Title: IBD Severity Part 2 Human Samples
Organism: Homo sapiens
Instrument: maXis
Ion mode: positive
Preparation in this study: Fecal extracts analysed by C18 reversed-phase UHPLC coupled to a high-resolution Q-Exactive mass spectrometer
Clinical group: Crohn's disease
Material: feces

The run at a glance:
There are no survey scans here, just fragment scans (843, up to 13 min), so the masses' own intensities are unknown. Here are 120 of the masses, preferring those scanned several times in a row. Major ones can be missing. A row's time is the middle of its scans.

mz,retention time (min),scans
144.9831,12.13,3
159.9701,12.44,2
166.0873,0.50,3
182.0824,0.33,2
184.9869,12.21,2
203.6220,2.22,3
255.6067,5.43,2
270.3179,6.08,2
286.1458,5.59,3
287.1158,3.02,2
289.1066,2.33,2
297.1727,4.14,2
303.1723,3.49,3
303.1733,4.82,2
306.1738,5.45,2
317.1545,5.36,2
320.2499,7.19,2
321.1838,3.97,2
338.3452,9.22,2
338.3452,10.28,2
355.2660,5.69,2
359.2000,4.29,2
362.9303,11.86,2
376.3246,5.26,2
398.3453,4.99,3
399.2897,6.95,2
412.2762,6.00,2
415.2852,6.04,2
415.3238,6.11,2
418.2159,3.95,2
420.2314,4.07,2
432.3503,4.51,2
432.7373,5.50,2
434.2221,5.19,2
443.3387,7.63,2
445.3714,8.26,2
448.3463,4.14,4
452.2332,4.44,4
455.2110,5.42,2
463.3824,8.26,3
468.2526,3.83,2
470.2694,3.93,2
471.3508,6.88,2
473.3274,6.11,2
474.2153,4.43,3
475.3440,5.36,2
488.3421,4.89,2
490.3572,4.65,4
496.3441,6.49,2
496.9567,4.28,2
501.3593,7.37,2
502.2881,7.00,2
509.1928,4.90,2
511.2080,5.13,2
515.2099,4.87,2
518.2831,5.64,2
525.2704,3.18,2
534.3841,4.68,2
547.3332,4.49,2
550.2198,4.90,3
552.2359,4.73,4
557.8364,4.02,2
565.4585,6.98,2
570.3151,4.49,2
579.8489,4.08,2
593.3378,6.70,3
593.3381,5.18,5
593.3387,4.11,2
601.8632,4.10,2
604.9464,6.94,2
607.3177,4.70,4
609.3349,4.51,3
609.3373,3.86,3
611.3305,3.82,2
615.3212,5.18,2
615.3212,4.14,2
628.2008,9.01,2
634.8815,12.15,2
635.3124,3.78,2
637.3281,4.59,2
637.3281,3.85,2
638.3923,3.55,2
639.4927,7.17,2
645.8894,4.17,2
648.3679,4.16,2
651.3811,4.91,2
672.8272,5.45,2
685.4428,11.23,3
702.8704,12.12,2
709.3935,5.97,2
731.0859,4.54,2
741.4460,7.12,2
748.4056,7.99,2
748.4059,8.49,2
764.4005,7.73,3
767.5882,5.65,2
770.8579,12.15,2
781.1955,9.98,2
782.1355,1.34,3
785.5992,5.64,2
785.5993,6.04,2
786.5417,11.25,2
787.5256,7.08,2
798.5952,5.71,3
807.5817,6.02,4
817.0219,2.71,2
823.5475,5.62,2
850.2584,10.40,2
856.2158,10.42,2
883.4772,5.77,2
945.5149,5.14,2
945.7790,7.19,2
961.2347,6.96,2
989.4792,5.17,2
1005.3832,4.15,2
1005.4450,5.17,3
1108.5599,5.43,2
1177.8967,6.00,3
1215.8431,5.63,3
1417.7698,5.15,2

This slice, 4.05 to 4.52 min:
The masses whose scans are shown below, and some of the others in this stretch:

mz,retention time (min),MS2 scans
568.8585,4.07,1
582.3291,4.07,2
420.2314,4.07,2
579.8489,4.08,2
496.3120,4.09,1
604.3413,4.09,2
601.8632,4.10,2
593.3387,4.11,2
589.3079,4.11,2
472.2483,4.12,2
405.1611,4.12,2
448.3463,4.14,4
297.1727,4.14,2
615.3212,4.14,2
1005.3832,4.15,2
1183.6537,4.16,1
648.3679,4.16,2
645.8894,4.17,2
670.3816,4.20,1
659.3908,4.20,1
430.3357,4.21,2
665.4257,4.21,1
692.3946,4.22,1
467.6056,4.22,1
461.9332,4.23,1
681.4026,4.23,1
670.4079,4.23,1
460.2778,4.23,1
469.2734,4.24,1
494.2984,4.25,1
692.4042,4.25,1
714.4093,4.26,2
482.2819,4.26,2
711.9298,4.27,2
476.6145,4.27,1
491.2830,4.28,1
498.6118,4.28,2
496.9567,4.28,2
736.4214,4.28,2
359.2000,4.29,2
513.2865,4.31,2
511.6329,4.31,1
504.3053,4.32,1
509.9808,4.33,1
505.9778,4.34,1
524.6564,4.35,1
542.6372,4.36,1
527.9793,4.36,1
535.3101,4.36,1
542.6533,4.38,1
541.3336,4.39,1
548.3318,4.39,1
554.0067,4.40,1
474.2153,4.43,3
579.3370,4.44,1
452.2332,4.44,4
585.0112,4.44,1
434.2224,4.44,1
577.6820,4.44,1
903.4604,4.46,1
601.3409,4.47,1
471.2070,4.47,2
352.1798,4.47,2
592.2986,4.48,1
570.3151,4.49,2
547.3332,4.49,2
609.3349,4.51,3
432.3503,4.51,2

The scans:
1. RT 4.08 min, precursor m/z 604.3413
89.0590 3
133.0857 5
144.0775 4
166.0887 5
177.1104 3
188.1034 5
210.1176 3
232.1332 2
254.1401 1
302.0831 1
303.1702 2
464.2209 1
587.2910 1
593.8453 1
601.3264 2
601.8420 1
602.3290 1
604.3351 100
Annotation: Low-mass fragments fit 133.0857 C6H13O3+, 89.0590 C4H9O2+. No confident formula. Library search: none.

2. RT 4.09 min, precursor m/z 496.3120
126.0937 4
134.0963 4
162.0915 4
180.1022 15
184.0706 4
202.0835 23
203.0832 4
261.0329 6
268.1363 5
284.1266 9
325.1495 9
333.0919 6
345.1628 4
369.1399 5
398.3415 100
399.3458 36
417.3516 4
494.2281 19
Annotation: Tentative composition C27H46NO5S+. Class: Steroids and steroid derivatives.
Assigned peaks:
- 162.0915 C10H12NO+
- 180.1022 C10H14NO2+
- 268.1363 C14H22NO2S+
- 398.3415 C27H44NO+
Possible structures for C27H45NO5S [M+H]+ (probability):
- CC(C)CCCC(C)C1CCC2C3CC(=NO)C4=CC(OS(=O)(=O)O)CCC4(C)C3CCC12C 40%
- not listed 60%

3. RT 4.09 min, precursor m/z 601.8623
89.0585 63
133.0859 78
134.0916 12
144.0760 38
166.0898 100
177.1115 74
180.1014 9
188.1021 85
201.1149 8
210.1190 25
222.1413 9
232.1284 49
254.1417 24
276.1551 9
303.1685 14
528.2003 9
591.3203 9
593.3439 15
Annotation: Low-mass fragments fit 144.0760 C5H10N3O2+, 133.0859 C6H13O3+. No confident formula. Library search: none.

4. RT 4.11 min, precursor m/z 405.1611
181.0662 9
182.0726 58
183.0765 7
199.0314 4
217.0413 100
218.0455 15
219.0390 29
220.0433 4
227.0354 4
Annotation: Likely formula C21H25ClN2O4 ([M+H]+, ion C21H26ClN2O4+). Class: Benzene and substituted derivatives.
Assigned peaks:
- 182.0726 C10H13ClN+
- 217.0413 C13H10ClO+
- 219.0390 C10H7N2O4+
Possible structures for C21H25ClN2O4 [M+H]+ (probability):
- O=C(O)COCCN1CCN(C(c2ccc(Cl)cc2)c2cccc(O)c2)CC1 (in silico) 14%
- O=C(O)COCCN1CCN(C(c2ccccc2)c2ccc(Cl)c(O)c2)CC1 (in silico) 8%
- not listed 78%

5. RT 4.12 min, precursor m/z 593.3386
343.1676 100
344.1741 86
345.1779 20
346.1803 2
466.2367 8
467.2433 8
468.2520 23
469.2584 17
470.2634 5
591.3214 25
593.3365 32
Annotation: Likely formula C33H44N4O6 ([M+H]+, ion C33H45N4O6+). Class: Tetrapyrroles and derivatives.
Assigned peaks:
- 343.1676 C24H23O2+
- 344.1741 C22H22N3O+
- 466.2367 C31H32NO3+
- 467.2433 C28H35O6+
- 468.2520 C31H34NO3+
- 469.2584 C28H37O6+
- 593.3365 precursor
Possible structures for C33H44N4O6 [M+H]+ (probability):
- CCC1=C(C)C(=O)NC1CC1=NC(=Cc2[nH]c(CC3NC(=O)C(CC)C3C)c(C)c2CCC(=O)O)C(CCC(=O)O)=C1C (in silico) 12%
- CCC=C(C)C(Cc1[nH]c(C=C2N=C(CC3NC(=O)C(C)=C3CC)C(C)=C2CCC(=O)O)c(CCC(=O)O)c1C)NC=O 4%
- not listed 84%

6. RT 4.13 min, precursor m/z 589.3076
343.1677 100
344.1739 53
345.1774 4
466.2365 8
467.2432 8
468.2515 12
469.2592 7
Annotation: [M+H]+ of C33H40N4O6; best candidate, uncertain: C=CC1=C(C)C(CC2=NC(=Cc3[nH]c(CC4NC(=O)C(C)=C4CC)c(C)c3CCC(=O)O)C(CCC(=O)O)=C2C)NC1=O. Class: Tetrapyrroles and derivatives.
Assigned peaks:
- 343.1677 C24H23O2+
- 344.1739 C22H22N3O+
- 466.2365 C31H32NO3+
- 468.2515 C31H34NO3+
Possible structures for C33H40N4O6 [M+H]+ (probability):
- C=CC1=C(C)C(CC2=NC(=Cc3[nH]c(CC4NC(=O)C(C)=C4CC)c(C)c3CCC(=O)O)C(CCC(=O)O)=C2C)NC1=O 55%
- not listed 45%

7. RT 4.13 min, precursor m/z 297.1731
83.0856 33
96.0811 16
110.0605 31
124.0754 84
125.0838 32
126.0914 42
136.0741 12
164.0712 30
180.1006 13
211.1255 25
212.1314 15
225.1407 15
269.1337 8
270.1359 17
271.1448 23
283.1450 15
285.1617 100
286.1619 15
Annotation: Low-mass fragments fit 126.0914 C7H12NO+, 124.0754 C7H10NO+, 110.0605 C6H8NO+, 96.0811 C6H10N+, 83.0856 C6H11+. No confident formula. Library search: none.

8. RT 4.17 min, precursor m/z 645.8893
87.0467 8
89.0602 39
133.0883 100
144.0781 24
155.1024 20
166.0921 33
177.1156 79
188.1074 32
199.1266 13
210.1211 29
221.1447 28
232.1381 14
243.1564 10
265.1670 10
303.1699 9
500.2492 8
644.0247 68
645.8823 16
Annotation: Low-mass fragments fit 89.0602 C4H9O2+. No confident formula. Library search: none.

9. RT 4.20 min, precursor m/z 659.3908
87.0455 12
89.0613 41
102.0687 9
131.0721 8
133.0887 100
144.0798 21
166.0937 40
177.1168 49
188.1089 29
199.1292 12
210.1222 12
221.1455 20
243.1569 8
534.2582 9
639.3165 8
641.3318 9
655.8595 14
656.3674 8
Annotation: Tentative composition C32H51N8O7+. This spectrum alone may not be enough to confirm it.
Assigned peaks:
- 144.0798 C10H10N+
- 199.1292 C7H15N6O+
- 210.1222 C8H14N6O+•
- 243.1569 C9H19N6O2+
Possible structures for C32H50N8O7 [M+H]+ (probability):
- CC(C)CC(NC(=O)C(Cc1cnc[nH]1)NC(=O)C(N)C(C)C)C(=O)N1CCCC1C(=O)N1CCCC1C(=O)N1CCCC1C(=O)O 18%
- CCC(C)C(NC(=O)C(Cc1cnc[nH]1)NC(=O)C(N)C(C)C)C(=O)N1CCCC1C(=O)N1CCCC1C(=O)N1CCCC1C(=O)O (in silico) 3%
- not listed 79%

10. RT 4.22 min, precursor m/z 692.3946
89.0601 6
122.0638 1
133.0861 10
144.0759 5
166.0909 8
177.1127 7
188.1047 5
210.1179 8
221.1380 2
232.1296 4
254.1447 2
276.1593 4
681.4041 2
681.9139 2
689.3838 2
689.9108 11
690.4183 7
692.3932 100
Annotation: Low-mass fragments fit 144.0759 C5H10N3O2+, 133.0861 C6H13O3+, 89.0601 C4H9O2+. No confident formula. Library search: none.

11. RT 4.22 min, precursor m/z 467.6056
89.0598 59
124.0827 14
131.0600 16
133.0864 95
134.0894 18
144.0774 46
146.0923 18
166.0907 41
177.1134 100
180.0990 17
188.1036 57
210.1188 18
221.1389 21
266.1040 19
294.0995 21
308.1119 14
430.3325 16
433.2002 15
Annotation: Low-mass fragments fit 133.0864 C6H13O3+, 131.0600 C8H7N2+, 89.0598 C4H9O2+. No confident formula. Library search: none.

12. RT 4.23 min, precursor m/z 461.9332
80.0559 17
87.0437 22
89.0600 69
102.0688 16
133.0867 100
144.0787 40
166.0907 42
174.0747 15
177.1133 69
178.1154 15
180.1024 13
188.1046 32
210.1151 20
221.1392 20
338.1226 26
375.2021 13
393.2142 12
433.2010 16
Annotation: Low-mass fragments fit 89.0600 C4H9O2+, 87.0437 C4H7O2+. No confident formula. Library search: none.

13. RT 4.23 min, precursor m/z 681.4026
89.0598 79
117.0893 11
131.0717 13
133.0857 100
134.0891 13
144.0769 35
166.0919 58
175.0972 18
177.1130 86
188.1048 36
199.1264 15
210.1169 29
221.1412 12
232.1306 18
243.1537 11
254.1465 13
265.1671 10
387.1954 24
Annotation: Low-mass fragments fit 133.0857 C6H13O3+, 89.0598 C4H9O2+. No confident formula. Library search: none.

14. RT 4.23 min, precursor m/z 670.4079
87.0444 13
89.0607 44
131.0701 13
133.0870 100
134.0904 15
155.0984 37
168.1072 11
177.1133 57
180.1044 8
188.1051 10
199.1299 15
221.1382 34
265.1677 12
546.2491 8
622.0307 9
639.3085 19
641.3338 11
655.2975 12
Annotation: Low-mass fragments fit 131.0701 C6H11O3+, 87.0444 C4H7O2+. No confident formula. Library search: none.

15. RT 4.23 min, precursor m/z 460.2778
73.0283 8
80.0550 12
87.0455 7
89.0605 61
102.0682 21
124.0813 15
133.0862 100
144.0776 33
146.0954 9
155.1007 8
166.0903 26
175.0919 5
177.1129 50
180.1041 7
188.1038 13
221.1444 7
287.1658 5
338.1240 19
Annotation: Low-mass fragments fit 146.0954 C10H12N+, 133.0862 C6H13O3+, 73.0283 C3H5O2+. No confident formula. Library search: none.

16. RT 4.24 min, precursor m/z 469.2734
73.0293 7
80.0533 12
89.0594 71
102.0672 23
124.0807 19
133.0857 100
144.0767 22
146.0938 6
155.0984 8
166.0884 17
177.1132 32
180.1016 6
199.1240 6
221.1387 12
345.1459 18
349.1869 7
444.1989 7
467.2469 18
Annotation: Low-mass fragments fit 133.0857 C6H13O3+, 89.0594 C4H9O2+. No confident formula. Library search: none.

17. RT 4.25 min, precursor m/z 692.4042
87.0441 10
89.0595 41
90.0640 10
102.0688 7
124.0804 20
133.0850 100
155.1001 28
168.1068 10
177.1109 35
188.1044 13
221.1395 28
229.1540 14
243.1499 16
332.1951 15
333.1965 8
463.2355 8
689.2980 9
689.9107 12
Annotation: Low-mass fragments fit 89.0595 C4H9O2+, 87.0441 C4H7O2+. No confident formula. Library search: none.

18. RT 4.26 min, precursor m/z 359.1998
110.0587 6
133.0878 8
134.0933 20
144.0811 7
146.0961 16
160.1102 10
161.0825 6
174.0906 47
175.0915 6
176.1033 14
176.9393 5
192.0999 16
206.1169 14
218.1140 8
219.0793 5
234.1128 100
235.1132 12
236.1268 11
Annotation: Ion formula C20H27N2O4+; adduct and structure open. This scan alone may not settle the call.
Assigned peaks:
- 144.0811 C10H10N+
- 146.0961 C10H12N+
- 174.0906 C11H12NO+
- 206.1169 C12H16NO2+
- 234.1128 C13H16NO3+
- 236.1268 C13H18NO3+

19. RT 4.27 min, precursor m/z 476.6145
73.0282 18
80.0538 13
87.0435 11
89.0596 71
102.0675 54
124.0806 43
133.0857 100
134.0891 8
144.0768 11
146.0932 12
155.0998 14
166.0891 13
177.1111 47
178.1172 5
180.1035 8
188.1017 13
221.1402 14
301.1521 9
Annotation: Low-mass fragments fit 133.0857 C6H13O3+, 89.0596 C4H9O2+, 87.0435 C4H7O2+, 73.0282 C3H5O2+. No confident formula. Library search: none.

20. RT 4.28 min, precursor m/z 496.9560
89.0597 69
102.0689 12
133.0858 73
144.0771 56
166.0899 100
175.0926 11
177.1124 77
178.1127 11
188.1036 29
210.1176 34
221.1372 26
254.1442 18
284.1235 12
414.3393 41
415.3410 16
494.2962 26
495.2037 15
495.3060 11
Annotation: Low-mass fragments fit 133.0858 C6H13O3+, 89.0597 C4H9O2+. No confident formula. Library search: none.

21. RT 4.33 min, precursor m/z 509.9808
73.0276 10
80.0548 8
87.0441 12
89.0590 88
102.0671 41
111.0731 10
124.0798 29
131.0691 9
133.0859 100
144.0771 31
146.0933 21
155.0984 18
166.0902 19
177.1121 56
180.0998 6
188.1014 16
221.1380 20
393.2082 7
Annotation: Low-mass fragments fit 133.0859 C6H13O3+, 89.0590 C4H9O2+, 87.0441 C4H7O2+, 73.0276 C3H5O2+. No confident formula. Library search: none.

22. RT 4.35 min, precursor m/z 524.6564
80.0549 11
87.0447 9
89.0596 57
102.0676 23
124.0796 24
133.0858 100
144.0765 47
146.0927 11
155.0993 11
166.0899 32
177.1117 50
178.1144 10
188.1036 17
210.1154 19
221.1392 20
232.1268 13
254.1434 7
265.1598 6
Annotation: Low-mass fragments fit 144.0765 C5H10N3O2+, 133.0858 C6H13O3+, 89.0596 C4H9O2+. No confident formula. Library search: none.

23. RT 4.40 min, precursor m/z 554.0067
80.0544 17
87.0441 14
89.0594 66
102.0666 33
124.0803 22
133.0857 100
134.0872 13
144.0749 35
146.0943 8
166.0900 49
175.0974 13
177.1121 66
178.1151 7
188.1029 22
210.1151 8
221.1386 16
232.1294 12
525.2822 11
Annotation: Low-mass fragments fit 133.0857 C6H13O3+, 89.0594 C4H9O2+, 87.0441 C4H7O2+. No confident formula. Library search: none.

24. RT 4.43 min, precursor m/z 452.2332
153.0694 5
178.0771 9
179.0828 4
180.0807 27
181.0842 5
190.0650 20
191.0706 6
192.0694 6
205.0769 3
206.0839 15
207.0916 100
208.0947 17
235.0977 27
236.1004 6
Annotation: Putatively Valeryl-4-hydroxyvalsartan (C24H29N5O4, [M+H]+): CC(O)CCC(=O)N(Cc1ccc(-c2ccccc2-c2nn[nH]n2)cc1)C(C(=O)O)C(C)C. Class: Carboxylic acids and derivatives.
Assigned peaks:
- 153.0694 C12H9+
- 180.0807 C13H10N+
- 190.0650 C14H8N+
- 206.0839 C14H10N2+•
- 207.0916 C14H11N2+
- 235.0977 C14H11N4+ (piece *Cc1ccc(-c2ccccc2-c2nn[nH]n2)cc1)

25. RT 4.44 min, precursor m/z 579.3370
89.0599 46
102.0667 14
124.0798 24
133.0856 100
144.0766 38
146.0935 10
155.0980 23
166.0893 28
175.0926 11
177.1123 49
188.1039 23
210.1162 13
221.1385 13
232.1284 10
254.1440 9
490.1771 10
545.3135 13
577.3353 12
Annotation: Low-mass fragments fit 133.0856 C6H13O3+, 89.0599 C4H9O2+. No confident formula. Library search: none.

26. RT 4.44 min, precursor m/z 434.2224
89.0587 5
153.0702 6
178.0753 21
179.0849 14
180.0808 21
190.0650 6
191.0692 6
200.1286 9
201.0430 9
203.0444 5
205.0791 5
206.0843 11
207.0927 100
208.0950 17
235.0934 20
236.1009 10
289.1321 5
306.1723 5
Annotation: Appears at about the same time as scan 24, and together they fit one molecule, C24H29N5O4, as [M+H]+ there and [M+H-H2O]+ here. That would make the ion C24H28N5O3+.

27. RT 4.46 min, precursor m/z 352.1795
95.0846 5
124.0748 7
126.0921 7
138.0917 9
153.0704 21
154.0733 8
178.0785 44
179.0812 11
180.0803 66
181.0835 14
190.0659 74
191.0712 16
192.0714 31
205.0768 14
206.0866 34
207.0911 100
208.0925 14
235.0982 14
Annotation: [M+H]+ of C19H21N5O2; a weak lead is CC(C)C(NCc1ccc(-c2ccccc2-c2nn[nH]n2)cc1)C(=O)O or something close to it.

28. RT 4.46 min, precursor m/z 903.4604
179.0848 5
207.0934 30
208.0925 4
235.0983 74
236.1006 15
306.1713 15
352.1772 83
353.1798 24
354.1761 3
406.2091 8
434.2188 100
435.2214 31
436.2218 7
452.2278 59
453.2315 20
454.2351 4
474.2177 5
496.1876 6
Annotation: Elutes with scan 24, and together they fit one molecule, C24H29N5O4, as [M+H]+ there and [2M+H]+ here. Likely Valeryl-4-hydroxyvalsartan, CC(O)CCC(=O)N(Cc1ccc(-c2ccccc2-c2nn[nH]n2)cc1)C(C(=O)O)C(C)C (C24H29N5O4, [2M+H]+). Another ion of the same compound would help confirm this.
Assigned peaks:
- 179.0848 C14H11+
- 235.0983 C14H11N4+ (piece *Cc1ccc(-c2ccccc2-c2nn[nH]n2)cc1)
- 306.1713 C18H20N5+
- 434.2188 C24H28N5O3+

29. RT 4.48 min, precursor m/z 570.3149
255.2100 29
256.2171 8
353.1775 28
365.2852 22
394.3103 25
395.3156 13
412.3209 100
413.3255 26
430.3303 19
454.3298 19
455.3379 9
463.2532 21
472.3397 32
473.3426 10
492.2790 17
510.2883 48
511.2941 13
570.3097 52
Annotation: Likely formula C29H47NO8S ([M+H]+, ion C29H48NO8S+). Class: Steroids and steroid derivatives.
Assigned peaks:
- 255.2100 C19H27+
- 353.1775 C19H29O4S+
- 365.2852 C23H41OS+
- 394.3103 C27H40NO+
- 395.3156 C24H43O4+
- 412.3209 C27H42NO2+
- 430.3303 C27H44NO3+
- 454.3298 C26H46O6+•
- 455.3379 C26H47O6+
- 463.2532 C25H37NO7+•
- 472.3397 C29H46NO4+
- 492.2790 C27H42NO5S+
- 510.2883 C27H44NO6S+
- 570.3097 precursor

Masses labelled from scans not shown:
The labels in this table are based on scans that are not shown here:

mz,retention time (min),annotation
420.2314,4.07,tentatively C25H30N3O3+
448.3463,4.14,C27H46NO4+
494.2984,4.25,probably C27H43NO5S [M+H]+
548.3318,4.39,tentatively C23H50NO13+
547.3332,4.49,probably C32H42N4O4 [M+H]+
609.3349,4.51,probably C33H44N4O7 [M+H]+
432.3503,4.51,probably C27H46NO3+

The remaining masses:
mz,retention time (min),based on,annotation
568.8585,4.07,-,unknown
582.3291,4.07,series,"probably a PEG-type polymer or detergent, in a series with steps of C2H4O"
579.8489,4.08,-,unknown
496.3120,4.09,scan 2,tentatively C27H46NO5S+
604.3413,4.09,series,"probably a PEG-type polymer or detergent, in a series with steps of C2H4O"
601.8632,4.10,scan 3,unknown
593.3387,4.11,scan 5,probably C33H44N4O6 [M+H]+
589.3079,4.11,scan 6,"tentatively C=CC1=C(C)C(CC2=NC(=Cc3[nH]c(CC4NC(=O)C(C)=C4CC)c(C)c3CCC(=O)O)C(CCC(=O)O)=C2C)NC1=O, C33H40N4O6 [M+H]+"
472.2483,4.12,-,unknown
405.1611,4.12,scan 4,probably C21H25ClN2O4 [M+H]+
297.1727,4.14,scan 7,unknown
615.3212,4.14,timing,probably [M+Na]+ of the molecule that gives 593.3387 (C33H44N4O6)
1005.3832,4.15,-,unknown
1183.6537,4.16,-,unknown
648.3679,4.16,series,"probably a PEG-type polymer or detergent, in a series with steps of C2H4O"
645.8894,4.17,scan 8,unknown
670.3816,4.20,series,"probably a PEG-type polymer or detergent, in a series with steps of C2H4O"
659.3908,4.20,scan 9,tentatively C32H51N8O7+
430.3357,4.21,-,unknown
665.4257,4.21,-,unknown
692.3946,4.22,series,"probably a PEG-type polymer or detergent, in a series with steps of C2H4O"
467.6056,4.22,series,"probably a PEG-type polymer or detergent, in a series with steps of C2H4O"
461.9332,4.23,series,"probably a PEG-type polymer or detergent, in a series with steps of C2H4O"
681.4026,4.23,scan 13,unknown
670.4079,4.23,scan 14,unknown
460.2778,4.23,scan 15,unknown
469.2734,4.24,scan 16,unknown
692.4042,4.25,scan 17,unknown
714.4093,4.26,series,"probably a PEG-type polymer or detergent, in a series with steps of C2H4O"
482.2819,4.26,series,"probably a PEG-type polymer or detergent, in a series with steps of C2H4O"
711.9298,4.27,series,"probably a PEG-type polymer or detergent, in a series with steps of C2H4O"
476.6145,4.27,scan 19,unknown
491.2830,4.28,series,"probably a PEG-type polymer or detergent, in a series with steps of C2H4O"
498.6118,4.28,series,"probably a PEG-type polymer or detergent, in a series with steps of C2H4O"
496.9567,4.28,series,"probably a PEG-type polymer or detergent, in a series with steps of C2H4O"
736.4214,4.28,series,"probably a PEG-type polymer or detergent, in a series with steps of C2H4O"
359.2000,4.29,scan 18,probably C20H27N2O4+
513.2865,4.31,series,"probably a PEG-type polymer or detergent, in a series with steps of C2H4O"
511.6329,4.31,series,"probably a PEG-type polymer or detergent, in a series with steps of C2H4O"
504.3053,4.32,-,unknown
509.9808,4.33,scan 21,unknown
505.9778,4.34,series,"probably a PEG-type polymer or detergent, in a series with steps of C2H4O"
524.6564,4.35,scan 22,unknown
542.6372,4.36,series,"probably a PEG-type polymer or detergent, in a series with steps of C2H4O"
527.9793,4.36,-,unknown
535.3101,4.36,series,"probably a PEG-type polymer or detergent, in a series with steps of C2H4O"
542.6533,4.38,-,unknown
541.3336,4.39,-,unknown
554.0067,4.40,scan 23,unknown
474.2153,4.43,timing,probably [M+Na]+ of the molecule that gives 452.2332 (putatively Valeryl-4-hydroxyvalsartan)
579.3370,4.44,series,"probably a PEG-type polymer or detergent, in a series with steps of C2H4O"
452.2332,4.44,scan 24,"putatively Valeryl-4-hydroxyvalsartan, C24H29N5O4 [M+H]+"
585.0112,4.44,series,"probably a PEG-type polymer or detergent, in a series with steps of C2H4O"
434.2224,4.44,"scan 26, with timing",probably [M+H-H2O]+ of the molecule that gives 452.2332 (putatively Valeryl-4-hydroxyvalsartan)
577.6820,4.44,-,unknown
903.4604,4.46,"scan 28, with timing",probably [2M+H]+ of the molecule that gives 452.2332 (putatively Valeryl-4-hydroxyvalsartan)
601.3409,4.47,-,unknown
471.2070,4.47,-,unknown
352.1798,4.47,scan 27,"tentatively CC(C)C(NCc1ccc(-c2ccccc2-c2nn[nH]n2)cc1)C(=O)O or an isomer, C19H21N5O2 [M+H]+"
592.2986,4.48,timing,probably [M+Na]+ of the molecule that gives 570.3151 (C29H47NO8S)
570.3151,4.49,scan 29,probably C29H47NO8S [M+H]+

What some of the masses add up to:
- At 4.11 min, 2 masses probably come from one molecule, C33H44N4O6: 593.3387 [M+H]+ and 615.3212 [M+Na]+.
- At 4.44 min, 4 masses probably come from one molecule, putatively Valeryl-4-hydroxyvalsartan (C24H29N5O4): 452.2332 [M+H]+, 474.2153 [M+Na]+, 434.2224 [M+H-H2O]+ and 903.4604 [2M+H]+.
- At 4.49 min, 2 masses probably come from one molecule, C29H47NO8S: 570.3151 [M+H]+ and 592.2986 [M+Na]+.